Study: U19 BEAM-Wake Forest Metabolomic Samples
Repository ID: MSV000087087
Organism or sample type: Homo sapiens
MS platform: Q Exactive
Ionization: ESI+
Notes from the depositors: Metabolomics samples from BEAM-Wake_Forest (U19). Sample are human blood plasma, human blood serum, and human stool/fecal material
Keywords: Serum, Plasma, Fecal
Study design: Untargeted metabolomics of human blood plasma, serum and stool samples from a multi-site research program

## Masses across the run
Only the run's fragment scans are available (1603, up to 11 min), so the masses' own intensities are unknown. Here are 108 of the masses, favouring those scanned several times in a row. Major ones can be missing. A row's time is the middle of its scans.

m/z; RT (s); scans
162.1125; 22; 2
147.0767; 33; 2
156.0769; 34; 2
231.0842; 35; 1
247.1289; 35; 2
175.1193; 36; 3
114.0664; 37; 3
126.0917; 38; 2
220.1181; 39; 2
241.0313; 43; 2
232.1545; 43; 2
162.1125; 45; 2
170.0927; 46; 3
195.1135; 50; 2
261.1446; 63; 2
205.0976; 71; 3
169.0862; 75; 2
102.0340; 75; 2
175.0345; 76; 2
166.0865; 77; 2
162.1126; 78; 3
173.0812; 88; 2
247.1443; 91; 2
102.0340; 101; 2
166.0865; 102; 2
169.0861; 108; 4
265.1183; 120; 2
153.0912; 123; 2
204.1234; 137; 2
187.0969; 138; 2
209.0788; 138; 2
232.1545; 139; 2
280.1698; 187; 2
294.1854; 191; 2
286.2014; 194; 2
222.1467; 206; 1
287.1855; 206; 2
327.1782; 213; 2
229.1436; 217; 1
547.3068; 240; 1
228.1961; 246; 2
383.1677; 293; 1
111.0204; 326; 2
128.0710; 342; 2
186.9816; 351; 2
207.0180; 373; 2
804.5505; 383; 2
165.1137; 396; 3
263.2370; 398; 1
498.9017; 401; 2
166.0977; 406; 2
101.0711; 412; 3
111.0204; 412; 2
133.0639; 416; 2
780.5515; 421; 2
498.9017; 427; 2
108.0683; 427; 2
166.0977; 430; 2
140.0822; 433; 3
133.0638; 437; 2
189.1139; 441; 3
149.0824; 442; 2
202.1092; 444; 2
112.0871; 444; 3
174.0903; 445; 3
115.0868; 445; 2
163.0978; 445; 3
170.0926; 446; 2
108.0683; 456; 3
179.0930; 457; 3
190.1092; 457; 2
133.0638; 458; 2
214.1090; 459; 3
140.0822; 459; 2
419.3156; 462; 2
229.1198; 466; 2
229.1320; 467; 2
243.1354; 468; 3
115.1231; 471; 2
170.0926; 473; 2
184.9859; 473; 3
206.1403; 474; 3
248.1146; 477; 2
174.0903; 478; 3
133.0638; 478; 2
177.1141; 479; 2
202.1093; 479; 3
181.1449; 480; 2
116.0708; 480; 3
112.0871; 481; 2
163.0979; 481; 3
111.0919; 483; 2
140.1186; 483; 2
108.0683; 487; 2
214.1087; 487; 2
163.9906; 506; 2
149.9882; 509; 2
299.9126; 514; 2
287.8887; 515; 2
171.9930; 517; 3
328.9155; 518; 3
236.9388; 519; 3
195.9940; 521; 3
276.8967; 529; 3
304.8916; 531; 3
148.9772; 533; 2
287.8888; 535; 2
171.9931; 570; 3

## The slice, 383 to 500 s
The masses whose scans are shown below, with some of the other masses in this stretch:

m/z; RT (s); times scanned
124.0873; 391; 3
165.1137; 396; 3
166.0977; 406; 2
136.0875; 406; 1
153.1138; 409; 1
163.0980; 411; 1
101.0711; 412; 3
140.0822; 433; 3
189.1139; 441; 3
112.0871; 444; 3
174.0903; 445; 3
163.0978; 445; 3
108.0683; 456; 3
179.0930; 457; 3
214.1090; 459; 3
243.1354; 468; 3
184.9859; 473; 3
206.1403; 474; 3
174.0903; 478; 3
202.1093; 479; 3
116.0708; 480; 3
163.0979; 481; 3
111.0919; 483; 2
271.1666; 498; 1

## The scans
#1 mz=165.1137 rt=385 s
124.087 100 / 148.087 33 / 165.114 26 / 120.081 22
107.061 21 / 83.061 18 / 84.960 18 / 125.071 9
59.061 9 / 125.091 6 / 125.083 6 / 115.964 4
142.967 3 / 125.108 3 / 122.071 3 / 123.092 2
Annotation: Ion formula C8H13N4+; adduct and structure open.
Fragment ions:
- 59.061 = C2H7N2+
- 83.061 = C4H7N2+ (C4H6N2 lost)
- 107.061 = C6H7N2+ (C2H6N2 lost)
- 124.087 = C6H10N3+ (C2H3N lost)
- 125.083 = C5H9N4+ (C3H4 lost)
- 148.087 = C8H10N3+ (NH3 lost)
- 165.114 = precursor

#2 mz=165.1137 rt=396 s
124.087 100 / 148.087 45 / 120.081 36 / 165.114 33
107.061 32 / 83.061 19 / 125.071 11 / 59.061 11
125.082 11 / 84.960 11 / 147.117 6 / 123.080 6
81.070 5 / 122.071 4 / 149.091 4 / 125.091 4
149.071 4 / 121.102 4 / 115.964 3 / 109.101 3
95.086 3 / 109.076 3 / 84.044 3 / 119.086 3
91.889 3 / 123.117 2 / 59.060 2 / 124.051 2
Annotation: Ion formula C8H13N4+; adduct and structure open.
Fragment ions:
- 59.061 = C2H7N2+
- 81.070 = C6H9+ (C2H4N4 lost)
- 83.061 = C4H7N2+ (C4H6N2 lost)
- 107.061 = C6H7N2+ (C2H6N2 lost)
- 122.071 = C6H8N3+ (C2H5N lost)
- 124.087 = C6H10N3+ (C2H3N lost)
- 125.082 = C5H9N4+ (C3H4 lost)
- 148.087 = C8H10N3+ (NH3 lost)
- 165.114 = precursor

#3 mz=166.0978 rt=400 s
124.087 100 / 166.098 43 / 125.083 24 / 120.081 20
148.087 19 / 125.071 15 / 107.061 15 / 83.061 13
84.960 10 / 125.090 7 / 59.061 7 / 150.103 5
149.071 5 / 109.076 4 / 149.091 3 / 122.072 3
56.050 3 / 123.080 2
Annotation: Likely formula C8H11N3O ([M+H]+, ion C8H12N3O+).
Candidates for C8H11N3O [M+H]+, with the chance of each:
- N-(2,5-dimethylpyrimidin-4-yl)acetamide, CC(=O)Nc1nc(C)ncc1C (in silico) (9%)
- CC(=O)Nc1cnc(C)nc1C (in silico) (4%)
- CC(=O)Nc1nc(C)cnc1C (in silico) (4%)
- other (83%)
Fragment ions:
- 59.061 = C2H7N2+
- 83.061 = C4H7N2+ (C4H5NO lost)
- 107.061 = C6H7N2+ (C2H5NO lost)
- 109.076 = C6H9N2+ (C2H3NO lost)
- 124.087 = C6H10N3+ (C2H2O lost)
- 125.071 = C6H9N2O+ (C2H3N lost)
- 148.087 = C8H10N3+ (H2O lost)
- 149.071 = C8H9N2O+ (NH3 lost)
- 166.098 = precursor

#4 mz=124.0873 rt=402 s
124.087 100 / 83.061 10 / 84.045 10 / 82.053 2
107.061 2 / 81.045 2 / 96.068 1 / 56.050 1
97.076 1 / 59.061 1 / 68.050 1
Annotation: Ion formula C6H10N3+; adduct and structure open.
Fragment ions:
- 56.050 = C3H6N+ (C3H4N2 lost)
- 59.061 = C2H7N2+ (C4H3N lost)
- 68.050 = C4H6N+ (C2H4N2 lost)
- 81.045 = C4H5N2+ (C2H5N lost)
- 83.061 = C4H7N2+ (C2H3N lost)
- 97.076 = C5H9N2+ (HCN lost)
- 107.061 = C6H7N2+ (NH3 lost)
- 124.087 = precursor

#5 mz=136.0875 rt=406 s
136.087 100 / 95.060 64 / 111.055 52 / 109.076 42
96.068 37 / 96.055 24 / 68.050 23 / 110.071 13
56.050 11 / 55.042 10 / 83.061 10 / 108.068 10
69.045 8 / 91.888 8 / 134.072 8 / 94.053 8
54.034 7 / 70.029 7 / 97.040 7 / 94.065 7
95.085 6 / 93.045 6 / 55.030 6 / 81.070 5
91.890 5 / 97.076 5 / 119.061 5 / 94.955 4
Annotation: Ion formula C7H10N3+; adduct and structure open.
Fragment ions:
- 54.034 = C3H4N+ (C4H6N2 lost)
- 55.030 = C2H3N2+ (C5H7N lost)
- 56.050 = C3H6N+ (C4H4N2 lost)
- 68.050 = C4H6N+ (C3H4N2 lost)
- 69.045 = C3H5N2+ (C4H5N lost)
- 81.070 = C6H9+ (CHN3 lost)
- 83.061 = C4H7N2+ (C3H3N lost)
- 93.045 = C5H5N2+ (C2H5N lost)
- 94.053 = C5H6N2+•
- 94.065 = C6H8N+ (CH2N2 lost)
- 95.060 = C5H7N2+ (C2H3N lost)
- 96.055 = C4H6N3+ (C3H4 lost)
- 97.076 = C5H9N2+ (C2HN lost)
- 108.068 = C6H8N2+•
- 109.076 = C6H9N2+ (HCN lost)
- 110.071 = C5H8N3+ (C2H2 lost)
- 119.061 = C7H7N2+ (NH3 lost)
- 136.087 = precursor

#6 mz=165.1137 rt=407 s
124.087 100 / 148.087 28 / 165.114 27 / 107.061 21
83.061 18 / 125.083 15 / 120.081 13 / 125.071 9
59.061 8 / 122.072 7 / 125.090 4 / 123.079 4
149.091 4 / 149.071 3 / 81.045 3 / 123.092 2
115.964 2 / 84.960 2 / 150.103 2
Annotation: Ion formula C8H13N4+; adduct and structure open.
Fragment ions:
- 59.061 = C2H7N2+
- 83.061 = C4H7N2+ (C4H6N2 lost)
- 107.061 = C6H7N2+ (C2H6N2 lost)
- 122.072 = C6H8N3+ (C2H5N lost)
- 124.087 = C6H10N3+ (C2H3N lost)
- 125.083 = C5H9N4+ (C3H4 lost)
- 148.087 = C8H10N3+ (NH3 lost)
- 165.114 = precursor

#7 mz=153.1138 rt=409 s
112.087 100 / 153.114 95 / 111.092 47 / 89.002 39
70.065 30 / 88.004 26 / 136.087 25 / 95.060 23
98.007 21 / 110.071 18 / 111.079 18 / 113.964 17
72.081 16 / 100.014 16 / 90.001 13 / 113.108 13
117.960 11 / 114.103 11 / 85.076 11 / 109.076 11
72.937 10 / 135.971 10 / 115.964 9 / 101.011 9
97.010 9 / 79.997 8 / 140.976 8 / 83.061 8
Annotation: Ion formula C7H13N4+; adduct and structure open.
Fragment ions:
- 70.065 = C4H8N+ (C3H5N3 lost)
- 72.081 = C4H10N+ (C3H3N3 lost)
- 83.061 = C4H7N2+ (C3H6N2 lost)
- 85.076 = C4H9N2+ (C3H4N2 lost)
- 95.060 = C5H7N2+ (C2H6N2 lost)
- 109.076 = C6H9N2+ (CH4N2 lost)
- 110.071 = C5H8N3+ (C2H5N lost)
- 111.092 = C6H11N2+ (CH2N2 lost)
- 112.087 = C5H10N3+ (C2H3N lost)
- 113.108 = C6H13N2+ (CN2 lost)
- 114.103 = C5H12N3+ (C2HN lost)
- 136.087 = C7H10N3+ (NH3 lost)
- 153.114 = precursor

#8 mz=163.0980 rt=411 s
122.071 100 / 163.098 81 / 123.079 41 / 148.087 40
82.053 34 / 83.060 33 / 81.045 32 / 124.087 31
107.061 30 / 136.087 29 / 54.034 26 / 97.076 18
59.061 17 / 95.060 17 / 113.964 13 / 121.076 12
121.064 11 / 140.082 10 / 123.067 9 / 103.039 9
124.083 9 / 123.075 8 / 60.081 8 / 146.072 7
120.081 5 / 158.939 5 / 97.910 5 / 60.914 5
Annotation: Ion formula C8H11N4+; adduct and structure open.
Fragment ions:
- 54.034 = C3H4N+
- 59.061 = C2H7N2+
- 81.045 = C4H5N2+ (C4H6N2 lost)
- 83.060 = C4H7N2+ (C4H4N2 lost)
- 95.060 = C5H7N2+ (C3H4N2 lost)
- 97.076 = C5H9N2+ (C3H2N2 lost)
- 107.061 = C6H7N2+ (C2H4N2 lost)
- 121.064 = C6H7N3+•
- 121.076 = C7H9N2+ (CH2N2 lost)
- 122.071 = C6H8N3+ (C2H3N lost)
- 123.067 = C5H7N4+ (C3H4 lost)
- 123.079 = C6H9N3+•
- 124.087 = C6H10N3+ (C2HN lost)
- 136.087 = C7H10N3+ (HCN lost)
- 146.072 = C8H8N3+ (NH3 lost)
- 163.098 = precursor

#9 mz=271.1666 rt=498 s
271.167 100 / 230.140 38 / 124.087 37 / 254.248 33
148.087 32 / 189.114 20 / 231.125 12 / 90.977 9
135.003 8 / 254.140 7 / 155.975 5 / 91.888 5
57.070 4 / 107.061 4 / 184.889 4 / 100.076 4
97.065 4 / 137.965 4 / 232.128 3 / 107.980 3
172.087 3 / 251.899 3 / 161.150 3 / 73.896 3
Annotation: Ion formula C14H19N6+; adduct and structure open. This ion alone may not settle the call.
Fragment ions:
- 57.070 = C4H9+
- 107.061 = C6H7N2+
- 124.087 = C6H10N3+
- 148.087 = C8H10N3+
- 172.087 = C10H10N3+ (C4H9N3 lost)
- 189.114 = C10H13N4+ (C4H6N2 lost)
- 230.140 = C12H16N5+ (C2H3N lost)
- 254.140 = C14H16N5+ (NH3 lost)
- 271.167 = precursor

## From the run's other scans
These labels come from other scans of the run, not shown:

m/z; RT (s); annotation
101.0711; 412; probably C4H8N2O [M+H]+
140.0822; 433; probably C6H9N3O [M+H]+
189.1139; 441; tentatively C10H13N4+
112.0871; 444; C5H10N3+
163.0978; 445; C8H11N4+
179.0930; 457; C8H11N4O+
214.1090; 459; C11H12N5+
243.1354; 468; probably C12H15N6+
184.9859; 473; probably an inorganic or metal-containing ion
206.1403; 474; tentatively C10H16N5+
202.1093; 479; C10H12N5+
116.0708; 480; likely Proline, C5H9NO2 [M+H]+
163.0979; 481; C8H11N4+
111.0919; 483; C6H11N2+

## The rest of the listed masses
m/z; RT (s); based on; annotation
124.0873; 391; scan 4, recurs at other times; C6H10N3+ (perhaps background, or a peak's tail)
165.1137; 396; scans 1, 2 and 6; C8H13N4+
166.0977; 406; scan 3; probably C8H11N3O [M+H]+
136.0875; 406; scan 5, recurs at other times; C7H10N3+ (perhaps background, or a peak's tail)
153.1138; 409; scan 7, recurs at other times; C7H13N4+ (perhaps background, or a peak's tail)
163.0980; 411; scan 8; C8H11N4+
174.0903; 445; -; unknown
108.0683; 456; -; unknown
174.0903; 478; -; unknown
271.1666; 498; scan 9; probably C14H19N6+